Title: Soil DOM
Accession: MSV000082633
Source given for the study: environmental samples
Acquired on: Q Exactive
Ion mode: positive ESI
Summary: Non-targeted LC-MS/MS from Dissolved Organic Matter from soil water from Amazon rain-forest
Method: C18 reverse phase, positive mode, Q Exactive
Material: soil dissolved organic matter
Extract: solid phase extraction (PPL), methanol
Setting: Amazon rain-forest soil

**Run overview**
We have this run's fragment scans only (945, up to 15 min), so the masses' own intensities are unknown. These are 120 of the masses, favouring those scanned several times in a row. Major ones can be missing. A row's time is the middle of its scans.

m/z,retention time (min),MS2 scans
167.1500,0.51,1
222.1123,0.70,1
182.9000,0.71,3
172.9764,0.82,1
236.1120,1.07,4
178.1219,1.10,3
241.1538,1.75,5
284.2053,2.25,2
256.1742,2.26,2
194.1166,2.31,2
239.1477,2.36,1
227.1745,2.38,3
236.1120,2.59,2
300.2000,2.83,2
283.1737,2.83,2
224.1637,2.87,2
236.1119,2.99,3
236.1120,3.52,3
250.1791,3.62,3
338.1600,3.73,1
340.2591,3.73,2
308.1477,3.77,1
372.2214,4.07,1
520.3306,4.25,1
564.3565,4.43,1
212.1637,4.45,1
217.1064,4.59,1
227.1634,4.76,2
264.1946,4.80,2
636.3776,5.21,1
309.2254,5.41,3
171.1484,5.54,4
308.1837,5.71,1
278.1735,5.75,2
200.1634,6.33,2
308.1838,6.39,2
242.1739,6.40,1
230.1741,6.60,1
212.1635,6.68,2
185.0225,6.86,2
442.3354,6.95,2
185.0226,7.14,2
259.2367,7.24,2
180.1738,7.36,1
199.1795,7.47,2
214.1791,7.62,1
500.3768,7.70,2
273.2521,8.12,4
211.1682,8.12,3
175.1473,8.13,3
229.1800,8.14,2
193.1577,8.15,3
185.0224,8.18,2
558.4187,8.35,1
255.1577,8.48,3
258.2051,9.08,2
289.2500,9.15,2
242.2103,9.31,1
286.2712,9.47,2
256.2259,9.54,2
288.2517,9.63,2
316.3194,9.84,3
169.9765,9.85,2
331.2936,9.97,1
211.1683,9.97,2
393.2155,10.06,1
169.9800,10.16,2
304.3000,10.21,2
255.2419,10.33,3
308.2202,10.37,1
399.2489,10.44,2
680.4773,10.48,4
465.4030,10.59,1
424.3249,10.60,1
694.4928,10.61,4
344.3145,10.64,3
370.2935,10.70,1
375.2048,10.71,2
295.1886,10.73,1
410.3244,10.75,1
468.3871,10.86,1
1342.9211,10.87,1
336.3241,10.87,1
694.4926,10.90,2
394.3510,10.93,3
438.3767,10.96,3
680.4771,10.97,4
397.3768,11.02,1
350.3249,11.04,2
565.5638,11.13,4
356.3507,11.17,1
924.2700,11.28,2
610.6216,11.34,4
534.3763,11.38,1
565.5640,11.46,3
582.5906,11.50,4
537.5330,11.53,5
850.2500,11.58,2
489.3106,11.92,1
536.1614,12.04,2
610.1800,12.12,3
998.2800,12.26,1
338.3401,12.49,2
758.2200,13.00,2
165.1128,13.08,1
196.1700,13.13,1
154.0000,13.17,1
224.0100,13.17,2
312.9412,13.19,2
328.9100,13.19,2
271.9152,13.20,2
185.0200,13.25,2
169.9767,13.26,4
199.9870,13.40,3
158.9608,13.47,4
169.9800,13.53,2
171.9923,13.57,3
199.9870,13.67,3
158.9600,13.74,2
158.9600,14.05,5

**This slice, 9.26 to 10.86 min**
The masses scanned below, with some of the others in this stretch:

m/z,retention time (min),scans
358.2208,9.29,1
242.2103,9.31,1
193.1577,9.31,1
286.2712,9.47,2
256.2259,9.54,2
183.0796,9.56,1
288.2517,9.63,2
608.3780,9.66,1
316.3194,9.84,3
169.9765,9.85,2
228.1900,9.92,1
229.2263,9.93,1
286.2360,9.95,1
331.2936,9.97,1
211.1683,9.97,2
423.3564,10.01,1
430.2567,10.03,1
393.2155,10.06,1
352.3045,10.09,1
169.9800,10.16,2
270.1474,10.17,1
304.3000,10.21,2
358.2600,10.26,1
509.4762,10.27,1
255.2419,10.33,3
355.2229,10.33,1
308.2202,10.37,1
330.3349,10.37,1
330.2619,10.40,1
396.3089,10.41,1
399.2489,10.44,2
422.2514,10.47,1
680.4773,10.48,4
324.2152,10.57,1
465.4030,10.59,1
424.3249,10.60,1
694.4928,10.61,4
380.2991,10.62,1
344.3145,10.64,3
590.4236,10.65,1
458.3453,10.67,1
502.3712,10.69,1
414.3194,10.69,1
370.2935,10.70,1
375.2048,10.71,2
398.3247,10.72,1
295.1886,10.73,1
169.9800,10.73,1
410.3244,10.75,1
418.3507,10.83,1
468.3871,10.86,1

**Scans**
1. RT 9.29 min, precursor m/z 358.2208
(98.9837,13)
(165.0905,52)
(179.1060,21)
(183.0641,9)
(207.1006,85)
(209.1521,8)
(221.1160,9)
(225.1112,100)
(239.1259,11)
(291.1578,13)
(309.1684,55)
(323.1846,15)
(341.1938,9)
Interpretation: Ion C18H32NO6+, likely [M+NH4]+ of C18H28O6; structure open.
Peak assignments: 341.1938: C18H29O6+; 323.1846: C18H27O5+; 309.1684: C17H25O5+; 291.1578: C17H23O4+; 239.1259: C13H19O4+; 225.1112: C12H17O4+; 209.1521: C13H21O2+; 183.0641: C9H11O4+; 179.1060: C11H15O2+; 165.0905: C10H13O2+

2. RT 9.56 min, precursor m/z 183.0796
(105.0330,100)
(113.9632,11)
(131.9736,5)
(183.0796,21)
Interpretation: Benzophenone, O=C(c1ccccc1)c1ccccc1; C13H10O, [M+H]+. No standard was run. Class: Benzene and substituted derivatives.
Structure candidates for C13H10O [M+H]+, most likely first: Benzophenone, O=C(c1ccccc1)c1ccccc1 93%; something else 7%
Peak assignments: 183.0796: C13H11O+ (precursor); 105.0330: C7H5O+ benzoyl

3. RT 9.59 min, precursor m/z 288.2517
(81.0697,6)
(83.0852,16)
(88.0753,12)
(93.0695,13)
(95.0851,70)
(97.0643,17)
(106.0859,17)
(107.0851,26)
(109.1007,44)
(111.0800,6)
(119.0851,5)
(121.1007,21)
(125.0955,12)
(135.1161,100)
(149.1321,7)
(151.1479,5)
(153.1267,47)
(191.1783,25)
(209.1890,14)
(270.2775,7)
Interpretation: The ion is C16H34NO3+.
Peak assignments: 209.1890: C14H25O+; 191.1783: C14H23+; 153.1267: C10H17O+; 151.1479: C11H19+; 149.1321: C11H17+; 135.1161: C10H15+; 125.0955: C8H13O+; 121.1007: C9H13+; 119.0851: C9H11+; 111.0800: C7H11O+; 109.1007: C8H13+; 107.0851: C8H11+; 97.0643: C6H9O+; 95.0851: C7H11+; 93.0695: C7H9+; 83.0852: C6H11+; 81.0697: C6H9+

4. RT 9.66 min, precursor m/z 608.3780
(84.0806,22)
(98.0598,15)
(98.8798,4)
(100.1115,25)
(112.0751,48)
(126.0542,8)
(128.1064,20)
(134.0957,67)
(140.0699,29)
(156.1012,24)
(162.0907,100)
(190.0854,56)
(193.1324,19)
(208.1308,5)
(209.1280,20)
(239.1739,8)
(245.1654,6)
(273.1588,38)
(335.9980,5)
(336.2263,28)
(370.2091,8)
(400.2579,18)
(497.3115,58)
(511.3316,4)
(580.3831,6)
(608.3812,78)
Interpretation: Ion C34H50N5O5+, likely [M+H]+ of C34H49N5O5; structure open.
Peak assignments: 608.3812: C34H50N5O5+ (precursor); 580.3831: C33H50N5O4+; 400.2579: C23H34N3O3+; 336.2263: C18H30N3O3+; 273.1588: C16H21N2O2+; 239.1739: C13H23N2O2+; 209.1280: C11H17N2O2+; 193.1324: C11H17N2O+; 190.0854: C11H12NO2+; 162.0907: C10H12NO+; 156.1012: C8H14NO2+; 140.0699: C7H10NO2+; 134.0957: C9H12N+; 128.1064: C7H14NO+; 126.0542: C6H8NO2+; 112.0751: C6H10NO+; 100.1115: C6H14N+; 98.0598: C5H8NO+; 84.0806: C5H10N+

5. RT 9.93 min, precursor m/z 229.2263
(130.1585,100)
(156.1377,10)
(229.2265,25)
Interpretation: Ion C13H29N2O+, likely [M+H]+ of C13H28N2O; structure open.
Structure candidates for C13H28N2O [M+H]+, most likely first: 1,1,3-tributylurea, CCCCNC(=O)N(CCCC)CCCC 28%; something else 72%
Peak assignments: 229.2265: C13H29N2O+ (precursor); 156.1377: C9H18NO+; 130.1585: C8H20N+

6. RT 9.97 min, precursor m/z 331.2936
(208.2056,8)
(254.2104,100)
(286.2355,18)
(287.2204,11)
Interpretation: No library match. Ranked ion formulas (unconfirmed): C18H39N2O3+, score 0.47. Precursor loses C2H7N to 286.2355.

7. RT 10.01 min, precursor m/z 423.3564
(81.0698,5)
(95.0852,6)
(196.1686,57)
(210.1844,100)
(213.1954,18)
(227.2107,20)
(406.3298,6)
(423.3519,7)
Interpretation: The ion is C25H47N2O3+.
Peak assignments: 423.3519: C25H47N2O3+ (precursor); 406.3298: C25H44NO3+; 227.2107: C13H27N2O+; 213.1954: C12H25N2O+; 210.1844: C13H24NO+; 196.1686: C12H22NO+; 95.0852: C7H11+; 81.0698: C6H9+

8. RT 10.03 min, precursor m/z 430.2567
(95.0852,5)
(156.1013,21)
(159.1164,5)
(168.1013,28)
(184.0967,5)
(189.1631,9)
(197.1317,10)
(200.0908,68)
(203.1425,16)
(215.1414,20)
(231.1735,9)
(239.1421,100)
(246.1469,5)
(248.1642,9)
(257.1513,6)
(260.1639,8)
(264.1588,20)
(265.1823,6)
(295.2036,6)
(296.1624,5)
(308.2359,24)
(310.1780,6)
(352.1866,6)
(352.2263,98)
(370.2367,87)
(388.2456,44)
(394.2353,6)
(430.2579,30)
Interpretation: The ion is C25H36NO5+.
Peak assignments: 430.2579: C25H36NO5+ (precursor); 394.2353: C25H32NO3+; 388.2456: C23H34NO4+; 370.2367: C23H32NO3+; 352.2263: C23H30NO2+; 310.1780: C20H24NO2+; 308.2359: C22H30N+; 296.1624: C19H22NO2+; 295.2036: C21H27O+; 264.1588: C15H22NO3+; 260.1639: C16H22NO2+; 257.1513: C17H21O2+; 248.1642: C15H22NO2+; 246.1469: C15H20NO2+; 239.1421: C17H19O+; 231.1735: C16H23O+; 215.1414: C15H19O+; 203.1425: C14H19O+; 200.0908: C9H14NO4+; 197.1317: C15H17+; 189.1631: C14H21+; 184.0967: C9H14NO3+; 168.1013: C9H14NO2+; 159.1164: C12H15+; 156.1013: C8H14NO2+; 95.0852: C7H11+

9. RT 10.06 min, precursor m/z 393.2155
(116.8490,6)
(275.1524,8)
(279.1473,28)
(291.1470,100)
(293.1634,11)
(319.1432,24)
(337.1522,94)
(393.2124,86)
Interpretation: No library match. Ranked ion formulas (unconfirmed): C24H29N2O3+, score 0.86. The first would be C24H28N2O3 as [M+H]+. If C24H29N2O3+: fragment formulas: 337.1522 C20H21N2O3+, 319.1432 C20H19N2O2+, 293.1634 C19H21N2O+, 291.1470 C19H19N2O+, 279.1473 C18H19N2O+, 275.1524 C19H19N2+. Precursor loses C4H8 to 337.1522.

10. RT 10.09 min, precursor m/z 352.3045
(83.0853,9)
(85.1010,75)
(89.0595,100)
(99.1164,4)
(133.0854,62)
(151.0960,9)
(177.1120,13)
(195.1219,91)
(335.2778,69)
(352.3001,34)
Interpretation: Ion C18H42NO5+, likely [M+NH4]+ of C18H38O5; structure open. Class: Organooxygen compounds.
Structure candidates for C18H38O5 [M+NH4]+, most likely first: 2-[2-[2-(2-decoxyethoxy)ethoxy]ethoxy]ethanol, CCCCCCCCCCOCCOCCOCCOCCO 37%; 2-[2-[2-[2-(8-methylnonoxy)ethoxy]ethoxy]ethoxy]ethanol, CC(C)CCCCCCCOCCOCCOCCOCCO 5%; something else 58%
Peak assignments: 335.2778: C18H39O5+; 195.1219: C8H19O5+; 151.0960: C6H15O4+; 99.1164: C7H15+; 85.1010: C6H13+; 83.0853: C6H11+

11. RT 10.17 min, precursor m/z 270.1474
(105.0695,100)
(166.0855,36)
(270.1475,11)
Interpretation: Ion C17H20NO2+, likely [M+H]+ of C17H19NO2; structure open.
Peak assignments: 270.1475: C17H20NO2+ (precursor); 166.0855: C9H12NO2+; 105.0695: C8H9+

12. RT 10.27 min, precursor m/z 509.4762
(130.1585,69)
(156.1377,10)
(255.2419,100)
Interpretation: The ion is C30H61N4O2+.
Peak assignments: 255.2419: C15H31N2O+; 156.1377: C9H18NO+; 130.1585: C8H20N+

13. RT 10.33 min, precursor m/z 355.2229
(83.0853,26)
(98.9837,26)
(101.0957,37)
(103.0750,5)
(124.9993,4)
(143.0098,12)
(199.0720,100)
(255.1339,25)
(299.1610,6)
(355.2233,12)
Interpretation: Ion C16H36O6P+, likely [M+H]+ of C16H35O6P; structure open. Class: Organic phosphoric acids and derivatives.
Structure candidates for C16H35O6P [M+H]+, most likely first: CCCCOCCOP(=O)(OCCCC)OCCOCCCC (in silico) 22%; something else 78%
Peak assignments: 355.2233: C16H36O6P+ (precursor); 299.1610: C12H28O6P+; 255.1339: C10H24O5P+; 199.0720: C6H16O5P+; 143.0098: C2H8O5P+; 124.9993: C2H6O4P+; 103.0750: C5H11O2+; 101.0957: C6H13O+; 98.9837: H4O4P+; 83.0853: C6H11+

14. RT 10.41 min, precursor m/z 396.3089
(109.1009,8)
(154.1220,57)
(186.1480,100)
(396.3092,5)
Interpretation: The ion is C23H42NO4+.
Peak assignments: 396.3092: C23H42NO4+ (precursor); 186.1480: C10H20NO2+; 154.1220: C9H16NO+; 109.1009: C8H13+

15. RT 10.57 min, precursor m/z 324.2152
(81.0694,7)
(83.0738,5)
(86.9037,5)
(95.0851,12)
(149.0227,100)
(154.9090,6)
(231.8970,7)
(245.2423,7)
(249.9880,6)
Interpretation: The ion is C18H30NO4+. Class: Benzene and substituted derivatives.
Peak assignments: 149.0227: C8H5O3+; 95.0851: C7H11+; 81.0694: C6H9+

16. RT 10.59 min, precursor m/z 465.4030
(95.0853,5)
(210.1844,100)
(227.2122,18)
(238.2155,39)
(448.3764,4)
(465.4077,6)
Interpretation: Best ion formula, uncertain: C28H53N2O3+.
Peak assignments: 465.4077: C28H53N2O3+ (precursor); 448.3764: C28H50NO3+; 238.2155: C15H28NO+; 210.1844: C13H24NO+; 95.0853: C7H11+

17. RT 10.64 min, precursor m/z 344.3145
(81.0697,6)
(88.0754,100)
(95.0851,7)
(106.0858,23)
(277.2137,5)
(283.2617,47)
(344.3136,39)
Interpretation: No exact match. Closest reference: GABA-C16:0, CCCCCCCCCCCCCCCC(=O)NCCCC(=O)O ([M+H]+ 342.3003), shifted by +2.0157 (+H2). So [M+H]+ of C20H41NO3. The link is tentative.
Peak assignments: 344.3136: C20H42NO3+ (precursor); 106.0858: C4H12NO2+; 95.0851: C7H11+; 88.0754: C4H10NO+; 81.0697: C6H9+

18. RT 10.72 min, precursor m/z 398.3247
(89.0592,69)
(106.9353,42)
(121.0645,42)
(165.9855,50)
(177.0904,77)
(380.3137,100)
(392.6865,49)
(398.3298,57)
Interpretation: The ion is C23H44NO4+.
Peak assignments: 380.3137: C23H42NO3+; 177.0904: C11H13O2+; 121.0645: C8H9O+

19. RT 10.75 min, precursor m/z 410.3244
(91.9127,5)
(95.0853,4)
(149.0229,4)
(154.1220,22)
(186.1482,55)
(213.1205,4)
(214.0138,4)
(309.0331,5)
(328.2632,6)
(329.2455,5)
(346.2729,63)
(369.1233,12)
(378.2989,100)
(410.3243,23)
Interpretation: Ion C24H44NO4+, likely [M+H]+ of C24H43NO4; structure open.
Peak assignments: 410.3243: C24H44NO4+ (precursor); 378.2989: C23H40NO3+; 346.2729: C22H36NO2+; 329.2455: C22H33O2+; 328.2632: C22H34NO+; 186.1482: C10H20NO2+; 154.1220: C9H16NO+; 149.0229: C8H5O3+; 95.0853: C7H11+

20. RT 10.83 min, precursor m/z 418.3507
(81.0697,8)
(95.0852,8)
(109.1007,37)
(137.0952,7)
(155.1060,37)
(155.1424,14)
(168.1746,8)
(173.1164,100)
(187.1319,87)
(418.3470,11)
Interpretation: Best ion formula, uncertain: C23H48NO5+.
Peak assignments: 418.3470: C23H48NO5+ (precursor); 187.1319: C10H19O3+; 173.1164: C9H17O3+; 168.1746: C11H22N+; 155.1424: C10H19O+; 155.1060: C9H15O2+; 137.0952: C9H13O+; 109.1007: C8H13+; 95.0852: C7H11+; 81.0697: C6H9+

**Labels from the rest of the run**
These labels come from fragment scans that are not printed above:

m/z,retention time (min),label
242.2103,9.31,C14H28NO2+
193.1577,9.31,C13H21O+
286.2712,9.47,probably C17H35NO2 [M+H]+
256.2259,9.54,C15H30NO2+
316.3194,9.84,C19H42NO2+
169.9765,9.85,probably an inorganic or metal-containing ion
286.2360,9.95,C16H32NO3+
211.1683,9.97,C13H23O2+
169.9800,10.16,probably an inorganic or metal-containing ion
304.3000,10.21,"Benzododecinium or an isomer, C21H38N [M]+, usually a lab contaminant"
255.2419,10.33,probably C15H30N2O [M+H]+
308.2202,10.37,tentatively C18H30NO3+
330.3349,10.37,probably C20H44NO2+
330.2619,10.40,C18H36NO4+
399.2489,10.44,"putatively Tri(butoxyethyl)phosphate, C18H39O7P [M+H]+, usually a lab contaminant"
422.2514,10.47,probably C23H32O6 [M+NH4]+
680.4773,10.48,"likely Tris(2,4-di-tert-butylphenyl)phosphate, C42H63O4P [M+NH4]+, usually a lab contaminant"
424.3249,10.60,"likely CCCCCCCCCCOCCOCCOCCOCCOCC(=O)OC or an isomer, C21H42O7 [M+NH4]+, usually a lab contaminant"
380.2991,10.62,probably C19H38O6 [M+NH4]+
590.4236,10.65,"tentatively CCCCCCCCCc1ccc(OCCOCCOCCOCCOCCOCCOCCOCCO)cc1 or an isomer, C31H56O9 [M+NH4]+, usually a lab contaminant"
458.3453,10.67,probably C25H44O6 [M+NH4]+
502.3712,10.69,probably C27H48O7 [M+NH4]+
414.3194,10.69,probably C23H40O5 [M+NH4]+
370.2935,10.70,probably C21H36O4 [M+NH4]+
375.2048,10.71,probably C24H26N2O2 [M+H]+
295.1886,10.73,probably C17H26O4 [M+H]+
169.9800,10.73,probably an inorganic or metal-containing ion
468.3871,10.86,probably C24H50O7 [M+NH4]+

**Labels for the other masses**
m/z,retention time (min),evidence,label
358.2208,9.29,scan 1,probably C18H28O6 [M+NH4]+
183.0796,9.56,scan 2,"Benzophenone, C13H10O [M+H]+, usually a lab contaminant"
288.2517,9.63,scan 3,C16H34NO3+
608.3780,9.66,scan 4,probably C34H49N5O5 [M+H]+
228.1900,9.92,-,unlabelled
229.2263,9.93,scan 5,probably C13H28N2O [M+H]+
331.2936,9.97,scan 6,unlabelled
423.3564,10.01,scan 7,C25H47N2O3+
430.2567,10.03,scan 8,C25H36NO5+
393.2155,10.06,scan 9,unlabelled
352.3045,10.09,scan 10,probably C18H38O5 [M+NH4]+
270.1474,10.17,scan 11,probably C17H19NO2 [M+H]+
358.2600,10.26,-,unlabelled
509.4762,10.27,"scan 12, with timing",probably [2M+H]+ of the molecule that gives 255.2419 (C15H30N2O)
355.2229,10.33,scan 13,probably C16H35O6P [M+H]+
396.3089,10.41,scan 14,C23H42NO4+
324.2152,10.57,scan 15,C18H30NO4+
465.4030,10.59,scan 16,tentatively C28H53N2O3+
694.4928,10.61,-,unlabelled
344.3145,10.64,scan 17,probably C20H41NO3 [M+H]+
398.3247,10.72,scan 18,C23H44NO4+
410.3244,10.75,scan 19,probably C24H43NO4 [M+H]+
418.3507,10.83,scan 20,tentatively C23H48NO5+

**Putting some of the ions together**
- At 10.33 min, 2 masses probably come from one molecule, C15H30N2O: 255.2419 [M+H]+ and 509.4762 [2M+H]+.